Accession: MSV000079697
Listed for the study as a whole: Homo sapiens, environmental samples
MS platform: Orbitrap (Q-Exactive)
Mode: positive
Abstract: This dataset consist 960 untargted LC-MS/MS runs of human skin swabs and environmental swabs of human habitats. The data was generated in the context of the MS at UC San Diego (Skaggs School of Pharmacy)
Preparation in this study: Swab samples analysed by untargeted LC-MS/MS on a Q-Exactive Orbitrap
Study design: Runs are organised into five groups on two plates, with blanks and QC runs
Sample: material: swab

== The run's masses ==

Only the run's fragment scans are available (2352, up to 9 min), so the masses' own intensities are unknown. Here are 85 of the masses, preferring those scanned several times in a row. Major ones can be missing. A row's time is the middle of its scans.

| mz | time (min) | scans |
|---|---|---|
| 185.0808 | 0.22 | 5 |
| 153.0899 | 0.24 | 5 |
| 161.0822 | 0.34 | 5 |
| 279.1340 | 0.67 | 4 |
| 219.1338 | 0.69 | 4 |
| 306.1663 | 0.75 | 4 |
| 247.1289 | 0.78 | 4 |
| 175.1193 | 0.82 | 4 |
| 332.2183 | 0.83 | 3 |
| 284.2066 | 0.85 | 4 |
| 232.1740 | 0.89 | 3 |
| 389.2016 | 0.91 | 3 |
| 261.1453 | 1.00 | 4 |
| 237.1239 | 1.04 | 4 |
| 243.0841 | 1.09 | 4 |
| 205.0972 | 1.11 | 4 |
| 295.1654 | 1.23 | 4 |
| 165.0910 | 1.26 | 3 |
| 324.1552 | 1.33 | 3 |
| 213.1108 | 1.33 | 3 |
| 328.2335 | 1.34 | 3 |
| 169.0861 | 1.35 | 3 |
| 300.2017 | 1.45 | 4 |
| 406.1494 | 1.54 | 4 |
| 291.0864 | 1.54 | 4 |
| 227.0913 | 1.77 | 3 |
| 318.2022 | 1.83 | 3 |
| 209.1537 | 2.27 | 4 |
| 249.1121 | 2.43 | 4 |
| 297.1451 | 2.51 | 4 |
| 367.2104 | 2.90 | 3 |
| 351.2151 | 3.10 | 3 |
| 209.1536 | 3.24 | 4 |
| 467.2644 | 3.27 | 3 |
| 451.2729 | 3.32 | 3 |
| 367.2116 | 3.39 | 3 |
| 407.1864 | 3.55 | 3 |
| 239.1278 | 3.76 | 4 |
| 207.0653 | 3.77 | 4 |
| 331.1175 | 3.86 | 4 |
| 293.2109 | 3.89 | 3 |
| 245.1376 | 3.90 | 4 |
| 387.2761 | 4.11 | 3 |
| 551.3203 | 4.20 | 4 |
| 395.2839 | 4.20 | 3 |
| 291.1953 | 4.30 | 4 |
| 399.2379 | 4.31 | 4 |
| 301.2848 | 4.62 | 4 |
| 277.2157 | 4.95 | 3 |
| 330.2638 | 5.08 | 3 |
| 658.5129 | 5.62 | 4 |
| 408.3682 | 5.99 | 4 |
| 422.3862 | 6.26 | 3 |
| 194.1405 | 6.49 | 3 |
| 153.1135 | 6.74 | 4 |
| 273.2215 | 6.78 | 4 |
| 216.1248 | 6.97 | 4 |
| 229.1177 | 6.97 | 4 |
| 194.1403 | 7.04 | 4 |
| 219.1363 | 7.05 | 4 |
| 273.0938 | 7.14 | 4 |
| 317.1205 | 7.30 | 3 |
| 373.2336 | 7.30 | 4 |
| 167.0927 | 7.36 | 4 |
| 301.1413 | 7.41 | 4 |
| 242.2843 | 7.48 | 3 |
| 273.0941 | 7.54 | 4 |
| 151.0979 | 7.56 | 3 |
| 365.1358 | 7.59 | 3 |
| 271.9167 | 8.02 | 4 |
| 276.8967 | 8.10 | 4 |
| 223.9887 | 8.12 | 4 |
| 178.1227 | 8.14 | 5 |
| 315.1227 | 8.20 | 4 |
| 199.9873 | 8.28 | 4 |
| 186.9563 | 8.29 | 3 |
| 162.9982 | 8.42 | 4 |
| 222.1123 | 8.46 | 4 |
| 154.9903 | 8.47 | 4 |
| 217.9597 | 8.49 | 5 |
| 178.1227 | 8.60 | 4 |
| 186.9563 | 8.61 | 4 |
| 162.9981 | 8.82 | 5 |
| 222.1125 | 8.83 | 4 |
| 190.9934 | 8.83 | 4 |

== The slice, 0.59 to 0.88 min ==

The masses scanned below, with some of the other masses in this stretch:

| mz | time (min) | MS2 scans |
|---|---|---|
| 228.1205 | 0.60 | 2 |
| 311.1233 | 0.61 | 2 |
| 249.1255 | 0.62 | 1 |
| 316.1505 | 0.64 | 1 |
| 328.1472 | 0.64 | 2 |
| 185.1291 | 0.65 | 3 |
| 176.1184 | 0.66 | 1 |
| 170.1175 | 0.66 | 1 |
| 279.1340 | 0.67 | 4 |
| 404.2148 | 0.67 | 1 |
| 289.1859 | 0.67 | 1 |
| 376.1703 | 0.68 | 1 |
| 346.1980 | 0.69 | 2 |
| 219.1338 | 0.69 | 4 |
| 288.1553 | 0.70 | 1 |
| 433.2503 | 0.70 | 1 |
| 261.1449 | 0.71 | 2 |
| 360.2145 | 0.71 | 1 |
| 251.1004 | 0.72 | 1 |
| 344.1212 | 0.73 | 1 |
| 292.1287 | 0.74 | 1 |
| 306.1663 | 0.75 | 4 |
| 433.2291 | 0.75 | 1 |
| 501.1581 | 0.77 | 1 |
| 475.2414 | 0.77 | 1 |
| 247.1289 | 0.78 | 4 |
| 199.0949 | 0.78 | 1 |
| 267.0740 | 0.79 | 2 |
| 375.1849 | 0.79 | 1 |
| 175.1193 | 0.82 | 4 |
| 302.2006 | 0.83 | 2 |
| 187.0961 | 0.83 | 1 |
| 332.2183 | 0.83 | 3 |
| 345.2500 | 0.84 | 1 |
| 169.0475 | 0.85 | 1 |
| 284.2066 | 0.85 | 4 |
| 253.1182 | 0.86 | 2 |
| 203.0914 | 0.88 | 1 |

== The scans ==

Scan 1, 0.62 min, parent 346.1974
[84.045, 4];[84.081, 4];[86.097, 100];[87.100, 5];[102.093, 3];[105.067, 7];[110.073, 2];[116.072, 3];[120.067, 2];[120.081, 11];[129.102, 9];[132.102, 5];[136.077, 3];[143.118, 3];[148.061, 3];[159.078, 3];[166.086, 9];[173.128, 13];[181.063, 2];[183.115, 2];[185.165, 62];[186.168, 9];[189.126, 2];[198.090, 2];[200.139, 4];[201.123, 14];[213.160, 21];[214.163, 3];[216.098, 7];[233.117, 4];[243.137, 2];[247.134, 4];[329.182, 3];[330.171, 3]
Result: Likely formula C15H27N3O6 ([M+H]+, ion C15H28N3O6+). Class: Polypeptides.
Annotated peaks:
- 216.098: C8H14N3O4+
- 213.160: C11H21N2O2+
- 201.123: C9H17N2O3+
- 200.139: C9H18N3O2+
- 185.165: C10H21N2O+
- 173.128: C8H17N2O2+
- 166.086: C9H12NO2+
- 132.102: C6H14NO2+
- 129.102: C6H13N2O+
- 120.081: C8H10N+
- 86.097: C5H12N+
- 84.081: C5H10N+
Structure candidates for C15H27N3O6 [M+H]+, most likely first:
- Val-Leu-Asp, CC(C)CC(NC(=O)C(N)C(C)C)C(=O)NC(CC(=O)O)C(=O)O (0.11)
- Val-Ile-Asp, CCC(C)C(NC(=O)C(N)C(C)C)C(=O)NC(CC(=O)O)C(=O)O (0.05)
- Leu-Val-Asp, CC(C)CC(N)C(=O)NC(C(=O)NC(CC(=O)O)C(=O)O)C(C)C (0.03)
- none of these (0.81)

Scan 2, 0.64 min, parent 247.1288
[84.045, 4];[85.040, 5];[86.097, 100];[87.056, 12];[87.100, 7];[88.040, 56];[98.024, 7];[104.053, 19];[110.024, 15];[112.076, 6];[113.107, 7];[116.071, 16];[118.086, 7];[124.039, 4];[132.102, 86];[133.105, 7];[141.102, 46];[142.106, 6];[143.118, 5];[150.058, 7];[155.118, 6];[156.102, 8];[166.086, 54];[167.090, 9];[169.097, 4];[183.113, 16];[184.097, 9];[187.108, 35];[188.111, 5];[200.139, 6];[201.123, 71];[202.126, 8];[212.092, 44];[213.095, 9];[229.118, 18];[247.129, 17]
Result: Likely formula C10H18N2O5 ([M+H]+, ion C10H19N2O5+). Class: Carboxylic acids and derivatives.
Annotated peaks:
- 247.129: C10H19N2O5+ precursor
- 229.118: C10H17N2O4+
- 212.092: C10H14NO4+
- 201.123: C9H17N2O3+
- 187.108: C8H15N2O3+
- 184.097: C9H14NO3+
- 183.113: C9H15N2O2+
- 166.086: C9H12NO2+
- 156.102: C8H14NO2+
- 155.118: C8H15N2O+
- 143.118: C7H15N2O+
- 141.102: C7H13N2O+
- 132.102: C6H14NO2+
- 124.039: C6H6NO2+
- 118.086: C5H12NO2+
- 116.071: C5H10NO2+
- 113.107: C6H13N2+
- 112.076: C6H10NO+
- 110.024: C5H4NO2+
- 98.024: C4H4NO2+
- 88.040: C3H6NO2+
- 87.056: C3H7N2O+
- 86.097: C5H12N+
- 85.040: C3H5N2O+

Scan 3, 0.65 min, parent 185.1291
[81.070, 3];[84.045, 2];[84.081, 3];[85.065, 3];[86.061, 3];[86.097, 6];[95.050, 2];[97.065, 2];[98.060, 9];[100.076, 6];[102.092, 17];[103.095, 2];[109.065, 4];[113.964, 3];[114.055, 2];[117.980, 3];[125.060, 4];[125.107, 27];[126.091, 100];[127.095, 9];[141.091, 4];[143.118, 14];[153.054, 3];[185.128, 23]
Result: Likely formula C9H16N2O2 ([M+H]+, ion C9H17N2O2+).
Annotated peaks:
- 185.128: C9H17N2O2+ precursor
- 143.118: C7H15N2O+
- 126.091: C7H12NO+
- 125.107: C7H13N2+
- 109.065: C7H9O+
- 102.092: C5H12NO+
- 100.076: C5H10NO+
- 98.060: C5H8NO+
- 86.097: C5H12N+
Structure candidates for C9H16N2O2 [M+H]+, most likely first:
- N-[3-(2-oxopyrrolidin-1-yl)propyl]acetamide, CC(=O)NCCCN1CCCC1=O (0.47)
- none of these (0.53)

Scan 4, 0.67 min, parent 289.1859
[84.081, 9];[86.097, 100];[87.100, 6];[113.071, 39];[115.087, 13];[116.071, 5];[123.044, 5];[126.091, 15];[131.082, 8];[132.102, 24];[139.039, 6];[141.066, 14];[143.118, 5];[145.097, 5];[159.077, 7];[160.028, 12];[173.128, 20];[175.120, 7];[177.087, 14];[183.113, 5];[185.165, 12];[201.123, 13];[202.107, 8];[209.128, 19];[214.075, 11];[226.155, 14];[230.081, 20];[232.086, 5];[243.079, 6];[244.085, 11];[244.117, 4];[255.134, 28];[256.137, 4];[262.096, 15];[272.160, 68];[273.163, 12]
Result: Ion formula probably C12H25N4O4+.
Annotated peaks:
- 272.160: C12H22N3O4+
- 226.155: C11H20N3O2+
- 209.128: C11H17N2O2+
- 202.107: C9H16NO4+
- 201.123: C9H17N2O3+
- 185.165: C10H21N2O+
- 183.113: C9H15N2O2+
- 177.087: C6H13N2O4+
- 175.120: C6H15N4O2+
- 173.128: C8H17N2O2+
- 159.077: C6H11N2O3+
- 145.097: C6H13N2O2+
- 143.118: C7H15N2O+
- 141.066: C6H9N2O2+
- 139.039: C7H7O3+
- 132.102: C6H14NO2+
- 131.082: C5H11N2O2+
- 126.091: C7H12NO+
- 123.044: C7H7O2+
- 116.071: C5H10NO2+
- 115.087: C5H11N2O+
- 113.071: C5H9N2O+
- 86.097: C5H12N+
- 84.081: C5H10N+

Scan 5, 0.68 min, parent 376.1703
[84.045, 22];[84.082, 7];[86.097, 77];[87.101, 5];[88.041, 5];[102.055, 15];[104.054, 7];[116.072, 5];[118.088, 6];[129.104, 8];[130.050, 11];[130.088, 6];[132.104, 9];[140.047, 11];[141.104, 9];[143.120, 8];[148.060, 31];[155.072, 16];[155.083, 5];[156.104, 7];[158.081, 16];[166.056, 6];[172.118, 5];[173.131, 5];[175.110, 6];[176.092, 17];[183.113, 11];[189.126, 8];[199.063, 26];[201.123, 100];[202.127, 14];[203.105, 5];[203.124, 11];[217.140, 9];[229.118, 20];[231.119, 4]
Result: Likely formula C15H25N3O8 ([M+H]+, ion C15H26N3O8+). A better scan would help confirm this.
Annotated peaks:
- 229.118: C10H17N2O4+
- 201.123: C9H17N2O3+
- 199.063: C12H9NO2+•
- 183.113: C9H15N2O2+
- 176.092: C7H14NO4+
- 158.081: C7H12NO3+
- 155.072: C11H9N+•
- 148.060: C5H10NO4+
- 140.047: C7H8O3+•
- 130.050: C5H8NO3+
- 102.055: C4H8NO2+
- 86.097: C5H12N+
- 84.045: C4H6NO+

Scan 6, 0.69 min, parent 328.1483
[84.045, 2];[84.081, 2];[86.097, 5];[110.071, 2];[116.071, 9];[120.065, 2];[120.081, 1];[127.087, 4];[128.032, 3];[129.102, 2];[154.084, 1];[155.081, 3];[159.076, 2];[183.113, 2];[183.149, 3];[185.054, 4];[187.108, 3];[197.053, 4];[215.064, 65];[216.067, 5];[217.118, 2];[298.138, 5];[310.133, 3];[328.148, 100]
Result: Ion formula probably C12H23N3NaO6+.
Annotated peaks:
- 328.148: C12H23N3NaO6+ precursor
- 298.138: C11H21N3NaO5+
- 215.064: C6H12N2NaO5+
- 197.053: C6H10N2NaO4+
- 187.108: C8H15N2O3+
- 185.054: C5H10N2NaO4+
- 155.081: C7H11N2O2+
- 128.032: C3H7NNaO3+
- 127.087: C6H11N2O+
- 116.071: C5H10NO2+
- 86.097: C5H12N+

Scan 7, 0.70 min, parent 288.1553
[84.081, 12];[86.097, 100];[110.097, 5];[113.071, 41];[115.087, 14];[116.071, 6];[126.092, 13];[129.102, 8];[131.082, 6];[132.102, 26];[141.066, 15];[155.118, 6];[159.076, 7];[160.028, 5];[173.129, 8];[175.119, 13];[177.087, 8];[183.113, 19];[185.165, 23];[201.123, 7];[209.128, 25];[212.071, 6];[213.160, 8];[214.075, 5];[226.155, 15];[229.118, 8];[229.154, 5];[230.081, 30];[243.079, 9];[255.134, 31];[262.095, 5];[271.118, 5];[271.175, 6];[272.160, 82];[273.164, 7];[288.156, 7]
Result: Low-mass fragments fit 159.076 C6H11N2O3+, 141.066 C6H9N2O2+, 132.102 C6H14NO2+, 131.082 C5H11N2O2+, 129.102 C6H13N2O+, 126.092 C7H12NO+, 116.071 C5H10NO2+, 115.087 C5H11N2O+, 113.071 C5H9N2O+, 86.097 C5H12N+, 84.081 C5H10N+. Commonly read as 86.097 (leucine or isoleucine immonium), though other structures fit. Tentative formulas, best first: C12H22N3O5+ 0.38.

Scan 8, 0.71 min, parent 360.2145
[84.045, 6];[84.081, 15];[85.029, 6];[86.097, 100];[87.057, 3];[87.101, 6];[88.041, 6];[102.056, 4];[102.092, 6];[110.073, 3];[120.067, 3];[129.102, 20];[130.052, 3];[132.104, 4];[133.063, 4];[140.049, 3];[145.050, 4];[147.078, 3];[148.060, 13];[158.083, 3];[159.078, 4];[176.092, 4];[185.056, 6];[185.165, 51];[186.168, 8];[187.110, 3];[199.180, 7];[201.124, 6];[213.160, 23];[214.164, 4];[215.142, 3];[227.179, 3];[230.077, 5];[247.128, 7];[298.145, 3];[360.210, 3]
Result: Likely formula C16H29N3O6 ([M+H]+, ion C16H30N3O6+). Class: Polypeptides.
Annotated peaks:
- 360.210: C16H30N3O6+ precursor
- 247.128: C10H19N2O5+
- 230.077: C8H12N3O5+
- 213.160: C11H21N2O2+
- 201.124: C9H17N2O3+
- 199.180: C11H23N2O+
- 185.165: C10H21N2O+
- 185.056: C7H9N2O4+
- 148.060: C5H10NO4+
- 129.102: C6H13N2O+
- 102.092: C5H12NO+
- 86.097: C5H12N+
- 85.029: C4H5O2+
- 84.081: C5H10N+
- 84.045: C4H6NO+
Structure candidates for C16H29N3O6 [M+H]+, most likely first:
- Leu-Val-Glu, CC(C)CC(N)C(=O)NC(C(=O)NC(CCC(=O)O)C(=O)O)C(C)C (0.18)
- Ile-Val-Glu, CCC(C)C(N)C(=O)NC(C(=O)NC(CCC(=O)O)C(=O)O)C(C)C (0.09)
- Val-Leu-Glu, CC(C)CC(NC(=O)C(N)C(C)C)C(=O)NC(CCC(=O)O)C(=O)O (0.04)
- none of these (0.69)

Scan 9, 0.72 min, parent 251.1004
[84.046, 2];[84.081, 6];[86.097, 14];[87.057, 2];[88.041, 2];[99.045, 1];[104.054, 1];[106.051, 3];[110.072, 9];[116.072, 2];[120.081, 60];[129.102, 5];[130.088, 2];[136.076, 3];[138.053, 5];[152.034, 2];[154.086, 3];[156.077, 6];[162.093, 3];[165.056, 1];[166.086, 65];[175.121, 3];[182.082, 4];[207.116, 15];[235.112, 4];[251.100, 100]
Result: Low-mass fragments fit 156.077 C6H10N3O2+, 120.081 C8H10N+, 86.097 C5H12N+, 84.081 C5H10N+. Commonly read as 120.081 (phenylalanine immonium), 86.097 (leucine or isoleucine immonium), though other structures fit.

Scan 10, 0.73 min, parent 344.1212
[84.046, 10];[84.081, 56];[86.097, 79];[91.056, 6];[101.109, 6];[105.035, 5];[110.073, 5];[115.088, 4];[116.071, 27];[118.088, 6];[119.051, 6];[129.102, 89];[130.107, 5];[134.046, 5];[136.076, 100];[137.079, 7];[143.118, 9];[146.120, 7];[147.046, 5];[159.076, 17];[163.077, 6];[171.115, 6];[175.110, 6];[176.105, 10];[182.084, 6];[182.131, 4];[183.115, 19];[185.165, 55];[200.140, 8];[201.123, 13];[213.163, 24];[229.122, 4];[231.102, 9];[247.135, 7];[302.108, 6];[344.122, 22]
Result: Low-mass fragments fit 159.076 C6H11N2O3+, 129.102 C6H13N2O+, 116.071 C5H10NO2+, 86.097 C5H12N+, 84.081 C5H10N+. Commonly read as 86.097 (leucine or isoleucine immonium), 84.081 (lysine or pipecolate immonium), though other structures fit.

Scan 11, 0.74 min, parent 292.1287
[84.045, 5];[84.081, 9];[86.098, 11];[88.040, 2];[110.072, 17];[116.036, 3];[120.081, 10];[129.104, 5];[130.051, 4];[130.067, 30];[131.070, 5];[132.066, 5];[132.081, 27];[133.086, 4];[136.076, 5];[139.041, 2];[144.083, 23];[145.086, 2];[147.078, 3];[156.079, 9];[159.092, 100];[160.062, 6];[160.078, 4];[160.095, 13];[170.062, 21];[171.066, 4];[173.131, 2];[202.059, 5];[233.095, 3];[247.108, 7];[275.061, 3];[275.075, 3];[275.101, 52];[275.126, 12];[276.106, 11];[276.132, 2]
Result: [M+H]+ of C14H17N3O4; a weak lead is Trp-Ser, NC(Cc1c[nH]c2ccccc12)C(=O)NC(CO)C(=O)O or something close to it. Class: Carboxylic acids and derivatives.
Annotated peaks:
- 275.126: C14H17N3O3+•
- 275.101: C14H15N2O4+
- 247.108: C13H15N2O3+
- 159.092: C10H11N2+
- 136.076: C8H10NO+
- 132.081: C9H10N+
- 132.066: C5H10NO3+
- 130.051: C5H8NO3+
- 120.081: C8H10N+
- 110.072: C5H8N3+
- 84.081: C5H10N+
- 84.045: C4H6NO+

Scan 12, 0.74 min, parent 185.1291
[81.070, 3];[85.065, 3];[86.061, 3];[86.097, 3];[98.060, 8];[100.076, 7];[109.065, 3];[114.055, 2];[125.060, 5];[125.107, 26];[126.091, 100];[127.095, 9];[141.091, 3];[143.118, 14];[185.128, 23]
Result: Likely formula C9H16N2O2 ([M+H]+, ion C9H17N2O2+).
Annotated peaks:
- 185.128: C9H17N2O2+ precursor
- 143.118: C7H15N2O+
- 126.091: C7H12NO+
- 125.107: C7H13N2+
- 125.060: C7H9O2+
- 100.076: C5H10NO+
- 98.060: C5H8NO+
Structure candidates for C9H16N2O2 [M+H]+, most likely first:
- N-[3-(2-oxopyrrolidin-1-yl)propyl]acetamide, CC(=O)NCCCN1CCCC1=O (0.47)
- none of these (0.53)

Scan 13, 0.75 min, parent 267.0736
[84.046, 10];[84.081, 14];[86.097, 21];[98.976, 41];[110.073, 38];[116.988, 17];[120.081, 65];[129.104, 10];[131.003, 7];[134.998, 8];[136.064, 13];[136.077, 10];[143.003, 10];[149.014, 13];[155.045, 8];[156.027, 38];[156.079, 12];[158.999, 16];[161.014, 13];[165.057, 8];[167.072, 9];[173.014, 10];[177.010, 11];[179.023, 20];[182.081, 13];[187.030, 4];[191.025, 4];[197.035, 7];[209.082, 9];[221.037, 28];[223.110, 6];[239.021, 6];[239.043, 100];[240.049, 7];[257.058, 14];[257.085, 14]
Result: Neutral losses: C2H4 to 239.043. Low-mass fragments fit 155.045 C6H7N2O3+, 120.081 C8H10N+, 86.097 C5H12N+, 84.081 C5H10N+. Commonly read as 120.081 (phenylalanine immonium), 86.097 (leucine or isoleucine immonium), though other structures fit.

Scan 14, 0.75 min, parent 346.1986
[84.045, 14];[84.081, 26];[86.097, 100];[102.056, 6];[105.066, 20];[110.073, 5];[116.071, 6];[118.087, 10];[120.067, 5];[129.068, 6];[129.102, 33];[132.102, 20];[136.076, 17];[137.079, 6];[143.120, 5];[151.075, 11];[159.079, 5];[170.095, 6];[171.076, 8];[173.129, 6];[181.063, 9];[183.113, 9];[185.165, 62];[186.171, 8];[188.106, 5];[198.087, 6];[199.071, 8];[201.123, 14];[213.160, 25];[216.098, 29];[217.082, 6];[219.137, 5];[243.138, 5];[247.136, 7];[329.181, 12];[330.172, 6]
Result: Likely formula C15H27N3O6 ([M+H]+, ion C15H28N3O6+). A better scan would help confirm this.
Annotated peaks:
- 219.137: C14H19O2+
- 217.082: C8H13N2O5+
- 216.098: C8H14N3O4+
- 213.160: C11H21N2O2+
- 201.123: C9H17N2O3+
- 199.071: C8H11N2O4+
- 198.087: C8H12N3O3+
- 185.165: C10H21N2O+
- 183.113: C9H15N2O2+
- 173.129: C8H17N2O2+
- 171.076: C7H11N2O3+
- 151.075: C9H11O2+
- 136.076: C8H10NO+
- 132.102: C6H14NO2+
- 129.102: C6H13N2O+
- 118.087: C5H12NO2+
- 116.071: C5H10NO2+
- 105.066: C3H9N2O2+
- 86.097: C5H12N+
- 84.081: C5H10N+
- 84.045: C4H6NO+
Structure candidates for C15H27N3O6 [M+H]+, most likely first:
- Leu-Val-Asp, CC(C)CC(N)C(=O)NC(C(=O)NC(CC(=O)O)C(=O)O)C(C)C (0.28)
- Ile-Val-Asp, CCC(C)C(N)C(=O)NC(C(=O)NC(CC(=O)O)C(=O)O)C(C)C (0.07)
- none of these (0.65)

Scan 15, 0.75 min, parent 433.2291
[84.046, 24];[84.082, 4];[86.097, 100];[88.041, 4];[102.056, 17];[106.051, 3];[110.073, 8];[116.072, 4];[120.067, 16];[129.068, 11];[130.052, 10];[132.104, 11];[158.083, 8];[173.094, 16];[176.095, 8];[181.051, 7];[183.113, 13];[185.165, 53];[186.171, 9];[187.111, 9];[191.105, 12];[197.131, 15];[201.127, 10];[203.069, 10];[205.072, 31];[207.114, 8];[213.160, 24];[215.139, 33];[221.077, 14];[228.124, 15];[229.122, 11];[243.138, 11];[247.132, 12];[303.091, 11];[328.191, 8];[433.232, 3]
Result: Likely formula C18H32N4O8 ([M+H]+, ion C18H33N4O8+). Class: Polypeptides. A better scan would help confirm this.
Annotated peaks:
- 433.232: C18H33N4O8+ precursor
- 247.132: C15H19O3+
- 243.138: C16H19O2+
- 229.122: C15H17O2+
- 228.124: C11H18NO4+
- 221.077: C7H13N2O6+
- 215.139: C10H19N2O3+
- 213.160: C11H21N2O2+
- 207.114: C11H15N2O2+
- 201.127: C14H17O+
- 191.105: C10H13N3O+•
- 185.165: C10H21N2O+
- 183.113: C9H15N2O2+
- 173.094: C10H11N3+•
- 86.097: C5H12N+

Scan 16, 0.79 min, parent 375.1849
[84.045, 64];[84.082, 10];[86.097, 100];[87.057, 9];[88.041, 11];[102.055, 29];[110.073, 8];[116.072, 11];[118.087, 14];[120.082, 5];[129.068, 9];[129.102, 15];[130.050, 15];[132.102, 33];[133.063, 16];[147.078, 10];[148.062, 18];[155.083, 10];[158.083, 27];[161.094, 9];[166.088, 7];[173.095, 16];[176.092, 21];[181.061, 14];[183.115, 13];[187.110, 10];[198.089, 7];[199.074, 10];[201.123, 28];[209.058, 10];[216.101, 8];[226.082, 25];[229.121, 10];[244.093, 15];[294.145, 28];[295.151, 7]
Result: Likely formula C15H26N4O7 ([M+H]+, ion C15H27N4O7+).
Annotated peaks:
- 295.151: C11H23N2O7+
- 294.145: C14H20N3O4+
- 244.093: C9H14N3O5+
- 229.121: C13H15N3O+•
- 226.082: C9H12N3O4+
- 201.123: C9H17N2O3+
- 181.061: C8H9N2O3+
- 176.092: C7H14NO4+
- 173.095: C10H11N3+•
- 158.083: C10H10N2+•
- 148.062: C8H8N2O+•
- 147.078: C8H9N3+•
- 133.063: C7H7N3+•
- 132.102: C6H14NO2+
- 130.050: C5H8NO3+
- 129.102: C6H13N2O+
- 118.087: C5H12NO2+
- 102.055: C4H8NO2+
- 86.097: C5H12N+
- 84.045: C4H6NO+

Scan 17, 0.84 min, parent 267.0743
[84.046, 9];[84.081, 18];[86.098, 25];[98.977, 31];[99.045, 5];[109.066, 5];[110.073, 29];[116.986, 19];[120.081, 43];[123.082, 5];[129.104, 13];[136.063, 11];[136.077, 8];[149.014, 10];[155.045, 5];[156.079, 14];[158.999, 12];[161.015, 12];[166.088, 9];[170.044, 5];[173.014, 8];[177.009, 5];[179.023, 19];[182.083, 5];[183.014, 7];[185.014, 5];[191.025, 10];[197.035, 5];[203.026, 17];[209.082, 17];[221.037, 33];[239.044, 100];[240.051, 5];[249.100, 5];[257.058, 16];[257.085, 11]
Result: Neutral losses: C2H4 to 239.044. Low-mass fragments fit 120.081 C8H10N+, 84.081 C5H10N+. Commonly read as 120.081 (phenylalanine immonium), 84.081 (lysine or pipecolate immonium), though other structures fit.

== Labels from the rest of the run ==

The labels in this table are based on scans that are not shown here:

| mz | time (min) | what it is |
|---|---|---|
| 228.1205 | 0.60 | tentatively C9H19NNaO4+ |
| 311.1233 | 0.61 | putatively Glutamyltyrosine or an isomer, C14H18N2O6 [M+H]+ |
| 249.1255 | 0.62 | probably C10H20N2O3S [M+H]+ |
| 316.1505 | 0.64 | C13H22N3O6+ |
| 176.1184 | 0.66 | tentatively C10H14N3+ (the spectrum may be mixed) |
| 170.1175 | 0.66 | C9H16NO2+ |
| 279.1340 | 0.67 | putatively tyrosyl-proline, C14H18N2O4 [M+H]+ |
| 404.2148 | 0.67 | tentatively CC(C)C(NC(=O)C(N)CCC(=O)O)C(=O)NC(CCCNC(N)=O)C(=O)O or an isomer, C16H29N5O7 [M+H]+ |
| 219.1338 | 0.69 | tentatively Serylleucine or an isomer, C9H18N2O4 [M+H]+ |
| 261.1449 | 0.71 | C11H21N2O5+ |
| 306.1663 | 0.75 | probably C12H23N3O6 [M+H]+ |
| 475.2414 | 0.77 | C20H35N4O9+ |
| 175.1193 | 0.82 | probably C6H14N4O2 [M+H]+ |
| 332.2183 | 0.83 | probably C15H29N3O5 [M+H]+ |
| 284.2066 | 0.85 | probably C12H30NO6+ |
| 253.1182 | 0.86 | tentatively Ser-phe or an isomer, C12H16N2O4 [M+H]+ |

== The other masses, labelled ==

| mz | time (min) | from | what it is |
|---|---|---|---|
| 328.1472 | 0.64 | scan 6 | tentatively C12H23N3NaO6+ |
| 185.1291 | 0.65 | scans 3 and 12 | probably C9H16N2O2 [M+H]+ |
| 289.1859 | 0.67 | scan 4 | tentatively C12H25N4O4+ |
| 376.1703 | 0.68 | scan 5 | probably C15H25N3O8 [M+H]+ |
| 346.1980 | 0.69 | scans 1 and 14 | probably C15H27N3O6 [M+H]+ |
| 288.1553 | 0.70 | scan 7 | unknown |
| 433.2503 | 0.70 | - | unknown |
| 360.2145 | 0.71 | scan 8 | probably C16H29N3O6 [M+H]+ |
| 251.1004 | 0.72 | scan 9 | unknown |
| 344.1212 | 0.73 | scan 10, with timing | probably [M+K]+ of the molecule that gives 306.1663 (C12H23N3O6) |
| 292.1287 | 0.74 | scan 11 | tentatively Trp-Ser or an isomer, C14H17N3O4 [M+H]+ |
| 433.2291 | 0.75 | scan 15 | probably C18H32N4O8 [M+H]+ |
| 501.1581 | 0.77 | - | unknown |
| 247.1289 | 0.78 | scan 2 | probably C10H18N2O5 [M+H]+ |
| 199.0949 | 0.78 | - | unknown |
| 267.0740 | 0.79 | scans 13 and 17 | unknown |
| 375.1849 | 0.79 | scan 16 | probably C15H26N4O7 [M+H]+ |
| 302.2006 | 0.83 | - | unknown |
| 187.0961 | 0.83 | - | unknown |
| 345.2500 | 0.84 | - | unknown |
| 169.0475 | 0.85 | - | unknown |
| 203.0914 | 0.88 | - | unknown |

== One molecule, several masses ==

- At 0.75 min, 2 masses probably come from one molecule, C12H23N3O6: 306.1663 [M+H]+ and 344.1212 [M+K]+.